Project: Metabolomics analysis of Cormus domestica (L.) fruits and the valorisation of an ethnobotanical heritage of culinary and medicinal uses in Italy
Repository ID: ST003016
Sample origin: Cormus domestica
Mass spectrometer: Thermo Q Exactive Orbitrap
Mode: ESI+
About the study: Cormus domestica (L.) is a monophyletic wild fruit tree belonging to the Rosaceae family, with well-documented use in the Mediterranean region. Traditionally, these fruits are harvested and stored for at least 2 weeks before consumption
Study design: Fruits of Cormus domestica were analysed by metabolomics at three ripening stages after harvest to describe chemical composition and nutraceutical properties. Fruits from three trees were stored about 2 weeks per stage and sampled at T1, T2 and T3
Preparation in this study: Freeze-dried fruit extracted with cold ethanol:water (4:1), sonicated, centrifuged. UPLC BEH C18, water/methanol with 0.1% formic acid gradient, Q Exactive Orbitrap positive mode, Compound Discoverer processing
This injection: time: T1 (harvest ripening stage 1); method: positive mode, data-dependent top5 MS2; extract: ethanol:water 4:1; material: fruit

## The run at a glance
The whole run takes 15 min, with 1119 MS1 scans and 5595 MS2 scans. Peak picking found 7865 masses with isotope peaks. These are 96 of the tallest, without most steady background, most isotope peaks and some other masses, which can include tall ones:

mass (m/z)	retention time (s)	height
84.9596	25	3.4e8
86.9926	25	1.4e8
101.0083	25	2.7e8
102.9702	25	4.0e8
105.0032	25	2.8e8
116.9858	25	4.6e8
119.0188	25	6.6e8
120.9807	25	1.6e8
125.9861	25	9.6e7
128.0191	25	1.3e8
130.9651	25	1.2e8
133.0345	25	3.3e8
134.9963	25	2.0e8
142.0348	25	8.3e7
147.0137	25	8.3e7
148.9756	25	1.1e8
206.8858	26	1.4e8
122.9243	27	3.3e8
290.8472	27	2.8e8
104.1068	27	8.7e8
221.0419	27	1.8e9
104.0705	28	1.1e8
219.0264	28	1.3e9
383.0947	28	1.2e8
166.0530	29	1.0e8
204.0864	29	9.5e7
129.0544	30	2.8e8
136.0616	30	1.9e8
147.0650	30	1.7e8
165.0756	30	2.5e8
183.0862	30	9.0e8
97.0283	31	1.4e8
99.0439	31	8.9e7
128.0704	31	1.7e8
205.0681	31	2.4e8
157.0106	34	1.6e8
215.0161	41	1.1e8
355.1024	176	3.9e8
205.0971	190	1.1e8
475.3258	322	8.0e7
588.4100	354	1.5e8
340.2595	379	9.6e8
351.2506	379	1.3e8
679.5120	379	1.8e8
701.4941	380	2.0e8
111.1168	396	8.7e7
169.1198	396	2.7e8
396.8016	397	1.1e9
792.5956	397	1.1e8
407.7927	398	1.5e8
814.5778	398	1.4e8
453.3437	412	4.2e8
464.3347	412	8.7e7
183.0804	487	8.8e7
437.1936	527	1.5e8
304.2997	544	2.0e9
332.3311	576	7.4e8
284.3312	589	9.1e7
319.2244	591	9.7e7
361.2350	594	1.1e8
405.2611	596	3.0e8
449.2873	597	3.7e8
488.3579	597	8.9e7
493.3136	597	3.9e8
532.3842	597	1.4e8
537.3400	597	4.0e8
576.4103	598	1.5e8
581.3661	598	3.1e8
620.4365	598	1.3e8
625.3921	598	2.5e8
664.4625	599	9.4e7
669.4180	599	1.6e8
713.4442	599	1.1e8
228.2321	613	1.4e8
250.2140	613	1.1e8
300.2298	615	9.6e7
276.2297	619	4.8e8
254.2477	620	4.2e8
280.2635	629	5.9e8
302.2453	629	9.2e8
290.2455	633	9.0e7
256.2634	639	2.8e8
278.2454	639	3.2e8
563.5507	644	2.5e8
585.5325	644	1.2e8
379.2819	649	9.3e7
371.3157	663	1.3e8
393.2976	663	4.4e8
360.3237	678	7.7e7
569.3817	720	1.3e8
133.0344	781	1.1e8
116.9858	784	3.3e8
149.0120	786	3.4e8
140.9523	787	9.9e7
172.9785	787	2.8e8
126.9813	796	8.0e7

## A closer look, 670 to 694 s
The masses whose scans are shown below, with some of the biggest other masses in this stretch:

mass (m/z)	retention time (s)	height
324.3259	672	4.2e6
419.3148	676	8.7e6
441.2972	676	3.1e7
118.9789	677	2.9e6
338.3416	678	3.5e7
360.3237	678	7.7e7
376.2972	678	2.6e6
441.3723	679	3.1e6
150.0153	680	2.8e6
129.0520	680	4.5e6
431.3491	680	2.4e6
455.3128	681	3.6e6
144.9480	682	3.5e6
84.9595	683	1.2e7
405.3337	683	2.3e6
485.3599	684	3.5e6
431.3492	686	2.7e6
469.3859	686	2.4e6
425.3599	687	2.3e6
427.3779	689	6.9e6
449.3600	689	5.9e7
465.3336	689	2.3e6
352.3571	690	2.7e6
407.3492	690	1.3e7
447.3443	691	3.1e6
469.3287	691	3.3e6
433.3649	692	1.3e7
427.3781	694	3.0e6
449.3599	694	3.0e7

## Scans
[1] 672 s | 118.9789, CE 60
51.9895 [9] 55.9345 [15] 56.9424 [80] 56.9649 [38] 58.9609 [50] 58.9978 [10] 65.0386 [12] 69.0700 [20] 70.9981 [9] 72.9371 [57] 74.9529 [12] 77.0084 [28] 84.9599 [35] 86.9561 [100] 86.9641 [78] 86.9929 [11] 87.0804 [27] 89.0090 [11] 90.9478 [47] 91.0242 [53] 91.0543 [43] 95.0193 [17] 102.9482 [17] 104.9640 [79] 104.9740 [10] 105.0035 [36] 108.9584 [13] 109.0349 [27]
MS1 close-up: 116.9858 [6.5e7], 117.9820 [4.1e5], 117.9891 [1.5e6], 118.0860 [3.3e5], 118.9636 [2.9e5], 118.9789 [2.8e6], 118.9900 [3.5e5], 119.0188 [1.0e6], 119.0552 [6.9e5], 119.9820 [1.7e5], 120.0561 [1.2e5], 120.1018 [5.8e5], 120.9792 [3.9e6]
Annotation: Likely inorganic or metal-containing ion. (p = 0.80) The spectrum may be mixed.

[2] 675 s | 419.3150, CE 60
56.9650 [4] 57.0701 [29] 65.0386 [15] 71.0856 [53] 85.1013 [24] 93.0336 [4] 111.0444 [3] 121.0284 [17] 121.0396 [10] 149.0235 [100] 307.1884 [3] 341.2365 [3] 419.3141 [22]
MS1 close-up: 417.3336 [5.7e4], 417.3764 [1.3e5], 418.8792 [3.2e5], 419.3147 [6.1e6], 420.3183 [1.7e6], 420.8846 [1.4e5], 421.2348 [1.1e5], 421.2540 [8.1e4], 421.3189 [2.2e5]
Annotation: Level 2: Diisononyl phthalate | C26H42O4 | [M+H]+ | CC(C)CCCCCCOC(=O)c1ccccc1C(=O)OCCCCCCC(C)C Isomers are not excluded.
Peak assignments:
- 419.3141 C26H43O4+ (precursor)
- 149.0235 C8H5O3+
- 121.0284 C7H5O2+
- 85.1013 C6H13+
- 71.0856 C5H11+
- 57.0701 C4H9+

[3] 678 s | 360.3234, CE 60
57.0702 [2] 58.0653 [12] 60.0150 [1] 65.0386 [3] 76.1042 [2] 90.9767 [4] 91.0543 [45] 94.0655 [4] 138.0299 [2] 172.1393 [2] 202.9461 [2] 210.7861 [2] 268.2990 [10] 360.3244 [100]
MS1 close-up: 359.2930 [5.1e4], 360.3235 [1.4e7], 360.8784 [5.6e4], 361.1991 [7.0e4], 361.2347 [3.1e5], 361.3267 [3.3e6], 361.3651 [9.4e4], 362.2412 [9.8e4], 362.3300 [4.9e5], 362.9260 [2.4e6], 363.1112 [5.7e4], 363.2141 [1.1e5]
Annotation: Tentatively the lipid FA 22:1 amide (C22H43NO, [M+Na]+). This ion alone may not settle the call. (p = 0.91).
Peak assignments:
- 360.3244 C22H43NNaO+ (precursor)
- 94.0655 C6H8N+
- 91.0543 C7H7+
- 65.0386 C5H5+
- 58.0653 C3H8N+

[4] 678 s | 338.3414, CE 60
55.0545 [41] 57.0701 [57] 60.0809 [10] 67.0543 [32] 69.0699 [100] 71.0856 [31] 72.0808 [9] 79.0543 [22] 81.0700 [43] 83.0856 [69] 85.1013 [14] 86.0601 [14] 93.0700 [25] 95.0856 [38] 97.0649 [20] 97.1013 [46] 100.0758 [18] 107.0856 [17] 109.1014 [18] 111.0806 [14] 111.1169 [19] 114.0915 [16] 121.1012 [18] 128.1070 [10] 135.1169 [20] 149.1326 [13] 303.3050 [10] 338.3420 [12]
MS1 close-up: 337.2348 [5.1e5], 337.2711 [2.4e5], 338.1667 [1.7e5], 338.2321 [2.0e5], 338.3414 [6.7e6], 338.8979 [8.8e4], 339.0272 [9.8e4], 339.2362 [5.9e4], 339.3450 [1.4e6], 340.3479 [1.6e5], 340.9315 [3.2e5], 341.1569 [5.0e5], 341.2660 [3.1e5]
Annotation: Elutes with scan 3, and together they fit one molecule, C22H43NO, as [M+Na]+ there and [M+H]+ here. The ion is then C22H44NO+.
Peak assignments:
- 338.3420 C22H44NO+ (precursor)
- 303.3050 C22H39+ loss of H2O + NH3
- 149.1326 C11H17+
- 135.1169 C10H15+
- 128.1070 C7H14NO+
- 121.1012 C9H13+
- 114.0915 C6H12NO+
- 111.1169 C8H15+
- 111.0806 C7H11O+
- 109.1014 C8H13+
- 107.0856 C8H11+
- 100.0758 C5H10NO+
- 97.1013 C7H13+
- 97.0649 C6H9O+
- 95.0856 C7H11+
- 93.0700 C7H9+
- 86.0601 C4H8NO+
- 85.1013 C6H13+
- 83.0856 C6H11+
- 81.0700 C6H9+
- 79.0543 C6H7+
- 72.0808 C4H10N+
- 71.0856 C5H11+
- 69.0699 C5H9+
- 67.0543 C5H7+
- 60.0809 C3H10N+
- 57.0701 C4H9+
- 55.0545 C4H7+

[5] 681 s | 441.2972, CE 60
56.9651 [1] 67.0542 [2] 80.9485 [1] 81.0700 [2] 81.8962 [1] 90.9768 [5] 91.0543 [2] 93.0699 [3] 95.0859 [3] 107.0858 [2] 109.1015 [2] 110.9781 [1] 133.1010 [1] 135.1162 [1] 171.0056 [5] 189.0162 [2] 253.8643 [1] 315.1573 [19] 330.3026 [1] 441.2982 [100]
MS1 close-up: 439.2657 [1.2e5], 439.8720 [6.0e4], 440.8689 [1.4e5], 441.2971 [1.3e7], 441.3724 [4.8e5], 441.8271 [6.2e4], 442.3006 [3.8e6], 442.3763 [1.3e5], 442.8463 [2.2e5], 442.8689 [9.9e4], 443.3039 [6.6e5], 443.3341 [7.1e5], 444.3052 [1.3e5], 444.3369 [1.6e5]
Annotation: Appears at about the same time as scan 2, and together they fit one molecule, C26H42O4, as [M+H]+ there and [M+Na]+ here. The ion is then C26H42NaO4+.
Peak assignments:
- 441.2982 C26H42NaO4+ (precursor)
- 315.1573 C17H24NaO4+
- 189.0162 C8H6NaO4+
- 135.1162 C10H15+
- 133.1010 C10H13+
- 109.1015 C8H13+
- 107.0858 C8H11+
- 95.0859 C7H11+
- 93.0699 C7H9+
- 91.0543 C7H7+
- 81.0700 C6H9+
- 67.0542 C5H7+

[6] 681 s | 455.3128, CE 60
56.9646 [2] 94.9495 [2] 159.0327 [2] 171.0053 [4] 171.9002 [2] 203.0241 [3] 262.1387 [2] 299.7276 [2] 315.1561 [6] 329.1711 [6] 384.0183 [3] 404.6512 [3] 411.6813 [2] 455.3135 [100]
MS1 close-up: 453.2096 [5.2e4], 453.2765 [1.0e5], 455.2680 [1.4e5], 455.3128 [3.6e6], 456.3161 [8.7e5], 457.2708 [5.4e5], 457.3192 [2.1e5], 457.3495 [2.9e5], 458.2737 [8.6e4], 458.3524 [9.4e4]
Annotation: Composition C27H44NaO4+; not identified further. This scan alone may not settle the call.

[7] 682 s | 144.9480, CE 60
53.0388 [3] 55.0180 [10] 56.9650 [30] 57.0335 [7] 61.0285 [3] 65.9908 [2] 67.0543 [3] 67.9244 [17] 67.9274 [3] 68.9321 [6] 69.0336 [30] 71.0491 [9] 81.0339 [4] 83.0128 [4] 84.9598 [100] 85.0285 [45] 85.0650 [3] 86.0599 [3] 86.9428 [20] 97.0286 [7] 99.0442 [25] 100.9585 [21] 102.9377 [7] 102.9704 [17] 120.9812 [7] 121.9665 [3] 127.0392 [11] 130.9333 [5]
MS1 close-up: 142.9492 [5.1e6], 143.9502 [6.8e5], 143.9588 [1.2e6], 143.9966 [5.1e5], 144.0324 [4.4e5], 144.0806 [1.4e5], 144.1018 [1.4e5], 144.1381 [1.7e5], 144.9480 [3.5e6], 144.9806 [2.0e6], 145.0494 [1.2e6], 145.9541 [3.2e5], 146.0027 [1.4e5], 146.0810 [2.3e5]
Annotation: Likely inorganic or metal-containing ion. (p = 0.80)

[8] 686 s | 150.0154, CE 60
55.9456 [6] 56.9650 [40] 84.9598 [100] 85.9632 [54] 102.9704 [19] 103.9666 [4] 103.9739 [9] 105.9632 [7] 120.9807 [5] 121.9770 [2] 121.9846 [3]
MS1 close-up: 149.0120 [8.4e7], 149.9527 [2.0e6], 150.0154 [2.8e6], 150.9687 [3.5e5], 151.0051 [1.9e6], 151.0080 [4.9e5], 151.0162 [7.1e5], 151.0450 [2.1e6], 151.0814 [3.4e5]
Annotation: Likely inorganic or metal-containing ion. (p = 0.80)

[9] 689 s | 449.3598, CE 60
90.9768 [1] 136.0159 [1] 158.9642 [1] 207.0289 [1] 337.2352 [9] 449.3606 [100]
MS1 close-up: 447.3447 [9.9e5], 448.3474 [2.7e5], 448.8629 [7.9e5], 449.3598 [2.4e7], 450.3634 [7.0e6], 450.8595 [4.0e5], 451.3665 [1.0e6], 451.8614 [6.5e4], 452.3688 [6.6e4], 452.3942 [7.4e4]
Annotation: C26H50NaO4+; most likely C26H50O4 as [M+Na]+. No structure assigned. (p = 0.79).
Peak assignments:
- 449.3606 C26H50NaO4+ (precursor)
- 337.2352 C18H34NaO4+

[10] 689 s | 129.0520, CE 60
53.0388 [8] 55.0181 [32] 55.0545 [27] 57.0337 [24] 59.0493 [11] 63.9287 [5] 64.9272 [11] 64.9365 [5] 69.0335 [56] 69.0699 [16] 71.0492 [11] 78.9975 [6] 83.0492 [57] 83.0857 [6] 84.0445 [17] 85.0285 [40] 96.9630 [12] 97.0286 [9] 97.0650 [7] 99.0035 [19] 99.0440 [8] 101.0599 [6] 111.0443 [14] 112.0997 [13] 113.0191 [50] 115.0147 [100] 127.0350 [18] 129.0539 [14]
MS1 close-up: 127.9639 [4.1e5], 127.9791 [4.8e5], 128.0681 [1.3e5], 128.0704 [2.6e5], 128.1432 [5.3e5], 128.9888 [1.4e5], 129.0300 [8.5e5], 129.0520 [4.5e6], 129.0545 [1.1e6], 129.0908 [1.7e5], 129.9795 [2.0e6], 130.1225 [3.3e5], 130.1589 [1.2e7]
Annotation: Ion formula probably C4H10NaO3+.

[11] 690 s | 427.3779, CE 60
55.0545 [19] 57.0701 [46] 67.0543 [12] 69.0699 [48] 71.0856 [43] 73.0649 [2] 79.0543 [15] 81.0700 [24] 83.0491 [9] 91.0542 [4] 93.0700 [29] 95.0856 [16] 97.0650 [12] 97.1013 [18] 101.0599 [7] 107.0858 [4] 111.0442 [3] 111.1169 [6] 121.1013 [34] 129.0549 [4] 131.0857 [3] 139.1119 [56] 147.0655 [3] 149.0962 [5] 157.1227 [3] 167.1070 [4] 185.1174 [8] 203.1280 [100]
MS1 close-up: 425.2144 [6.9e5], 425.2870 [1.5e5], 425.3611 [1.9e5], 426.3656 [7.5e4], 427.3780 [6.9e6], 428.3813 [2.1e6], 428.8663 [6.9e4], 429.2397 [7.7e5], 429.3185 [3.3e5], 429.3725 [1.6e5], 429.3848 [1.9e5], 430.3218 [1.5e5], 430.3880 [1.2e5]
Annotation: Appears at about the same time as scan 9, and the two masses fit one molecule, C26H50O4, as [M+Na]+ there and [M+H]+ here. The ion is then C26H51O4+.
Candidates for C26H50O4 [M+H]+, with the chance of each:
- bis (2ethylhexyl) sebacate, CCCCC(CC)COC(=O)CCCCCCCCC(=O)OCC(CC)CCCC: 0.11
- Dioctyl sebacate, CCCCCCCCOC(=O)CCCCCCCCC(=O)OCCCCCCCC: 0.08
- none of these: 0.81
Peak assignments:
- 203.1280 C10H19O4+
- 185.1174 C10H17O3+
- 167.1070 C10H15O2+
- 149.0962 C10H13O+
- 139.1119 C9H15O+
- 121.1013 C9H13+
- 111.1169 C8H15+
- 107.0858 C8H11+
- 101.0599 C5H9O2+
- 97.1013 C7H13+
- 97.0650 C6H9O+
- 95.0856 C7H11+
- 93.0700 C7H9+
- 91.0542 C7H7+
- 83.0491 C5H7O+
- 81.0700 C6H9+
- 79.0543 C6H7+
- 71.0856 C5H11+
- 69.0699 C5H9+
- 67.0543 C5H7+
- 57.0701 C4H9+
- 55.0545 C4H7+

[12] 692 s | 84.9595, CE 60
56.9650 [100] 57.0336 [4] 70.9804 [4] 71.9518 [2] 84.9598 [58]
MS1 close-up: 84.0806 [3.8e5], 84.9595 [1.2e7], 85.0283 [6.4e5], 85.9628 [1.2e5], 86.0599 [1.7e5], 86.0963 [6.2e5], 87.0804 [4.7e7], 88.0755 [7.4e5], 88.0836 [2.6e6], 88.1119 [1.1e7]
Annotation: Likely inorganic or metal-containing ion. (p = 0.80)

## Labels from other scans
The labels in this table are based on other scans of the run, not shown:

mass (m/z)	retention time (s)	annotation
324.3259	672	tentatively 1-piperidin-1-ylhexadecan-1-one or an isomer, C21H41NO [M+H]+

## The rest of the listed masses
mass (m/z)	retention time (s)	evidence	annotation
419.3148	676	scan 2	putatively Diisononyl phthalate or an isomer, C26H42O4 [M+H]+, usually a lab contaminant
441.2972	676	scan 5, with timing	probably [M+Na]+ of the molecule that gives 419.3148 (putatively Diisononyl phthalate or an isomer), usually a lab contaminant
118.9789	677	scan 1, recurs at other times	probably an inorganic or metal-containing ion (perhaps background, or a peak's tail)
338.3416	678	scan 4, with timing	probably [M+H]+ of the molecule that gives 360.3237 (tentatively FA 22:1 amide), usually a lab contaminant
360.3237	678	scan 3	tentatively FA 22:1 amide, C22H43NO [M+Na]+, usually a lab contaminant
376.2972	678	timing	probably [M+K]+ of the molecule that gives 360.3237 (tentatively FA 22:1 amide), usually a lab contaminant
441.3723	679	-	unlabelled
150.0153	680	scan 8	probably an inorganic or metal-containing ion
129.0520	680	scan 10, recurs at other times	tentatively C4H10NaO3+ (perhaps background, or a peak's tail)
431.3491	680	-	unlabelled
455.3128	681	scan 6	probably C27H44NaO4+
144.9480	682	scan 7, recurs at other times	probably an inorganic or metal-containing ion (perhaps background, or a peak's tail)
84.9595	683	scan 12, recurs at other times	probably an inorganic or metal-containing ion (perhaps background, or a peak's tail)
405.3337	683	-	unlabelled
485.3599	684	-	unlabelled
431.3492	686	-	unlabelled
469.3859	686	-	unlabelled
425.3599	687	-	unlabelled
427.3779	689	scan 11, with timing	probably [M+H]+ of the molecule that gives 449.3600 (C26H50O4)
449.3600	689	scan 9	probably C26H50O4 [M+Na]+
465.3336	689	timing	probably [M+K]+ of the molecule that gives 449.3600 (C26H50O4)
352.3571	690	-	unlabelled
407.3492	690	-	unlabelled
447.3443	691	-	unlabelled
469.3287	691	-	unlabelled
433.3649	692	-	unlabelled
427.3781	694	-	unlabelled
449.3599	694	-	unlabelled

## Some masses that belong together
- At 676 s, 2 masses probably come from one molecule, putatively Diisononyl phthalate or an isomer (C26H42O4), usually a lab contaminant: 419.3148 [M+H]+ and 441.2972 [M+Na]+.
- At 678 s, 3 masses probably come from one molecule, tentatively FA 22:1 amide (C22H43NO), usually a lab contaminant: 360.3237 [M+Na]+, 338.3416 [M+H]+ and 376.2972 [M+K]+.
- At 689 s, 3 masses probably come from one molecule, C26H50O4: 449.3600 [M+Na]+, 427.3779 [M+H]+ and 465.3336 [M+K]+.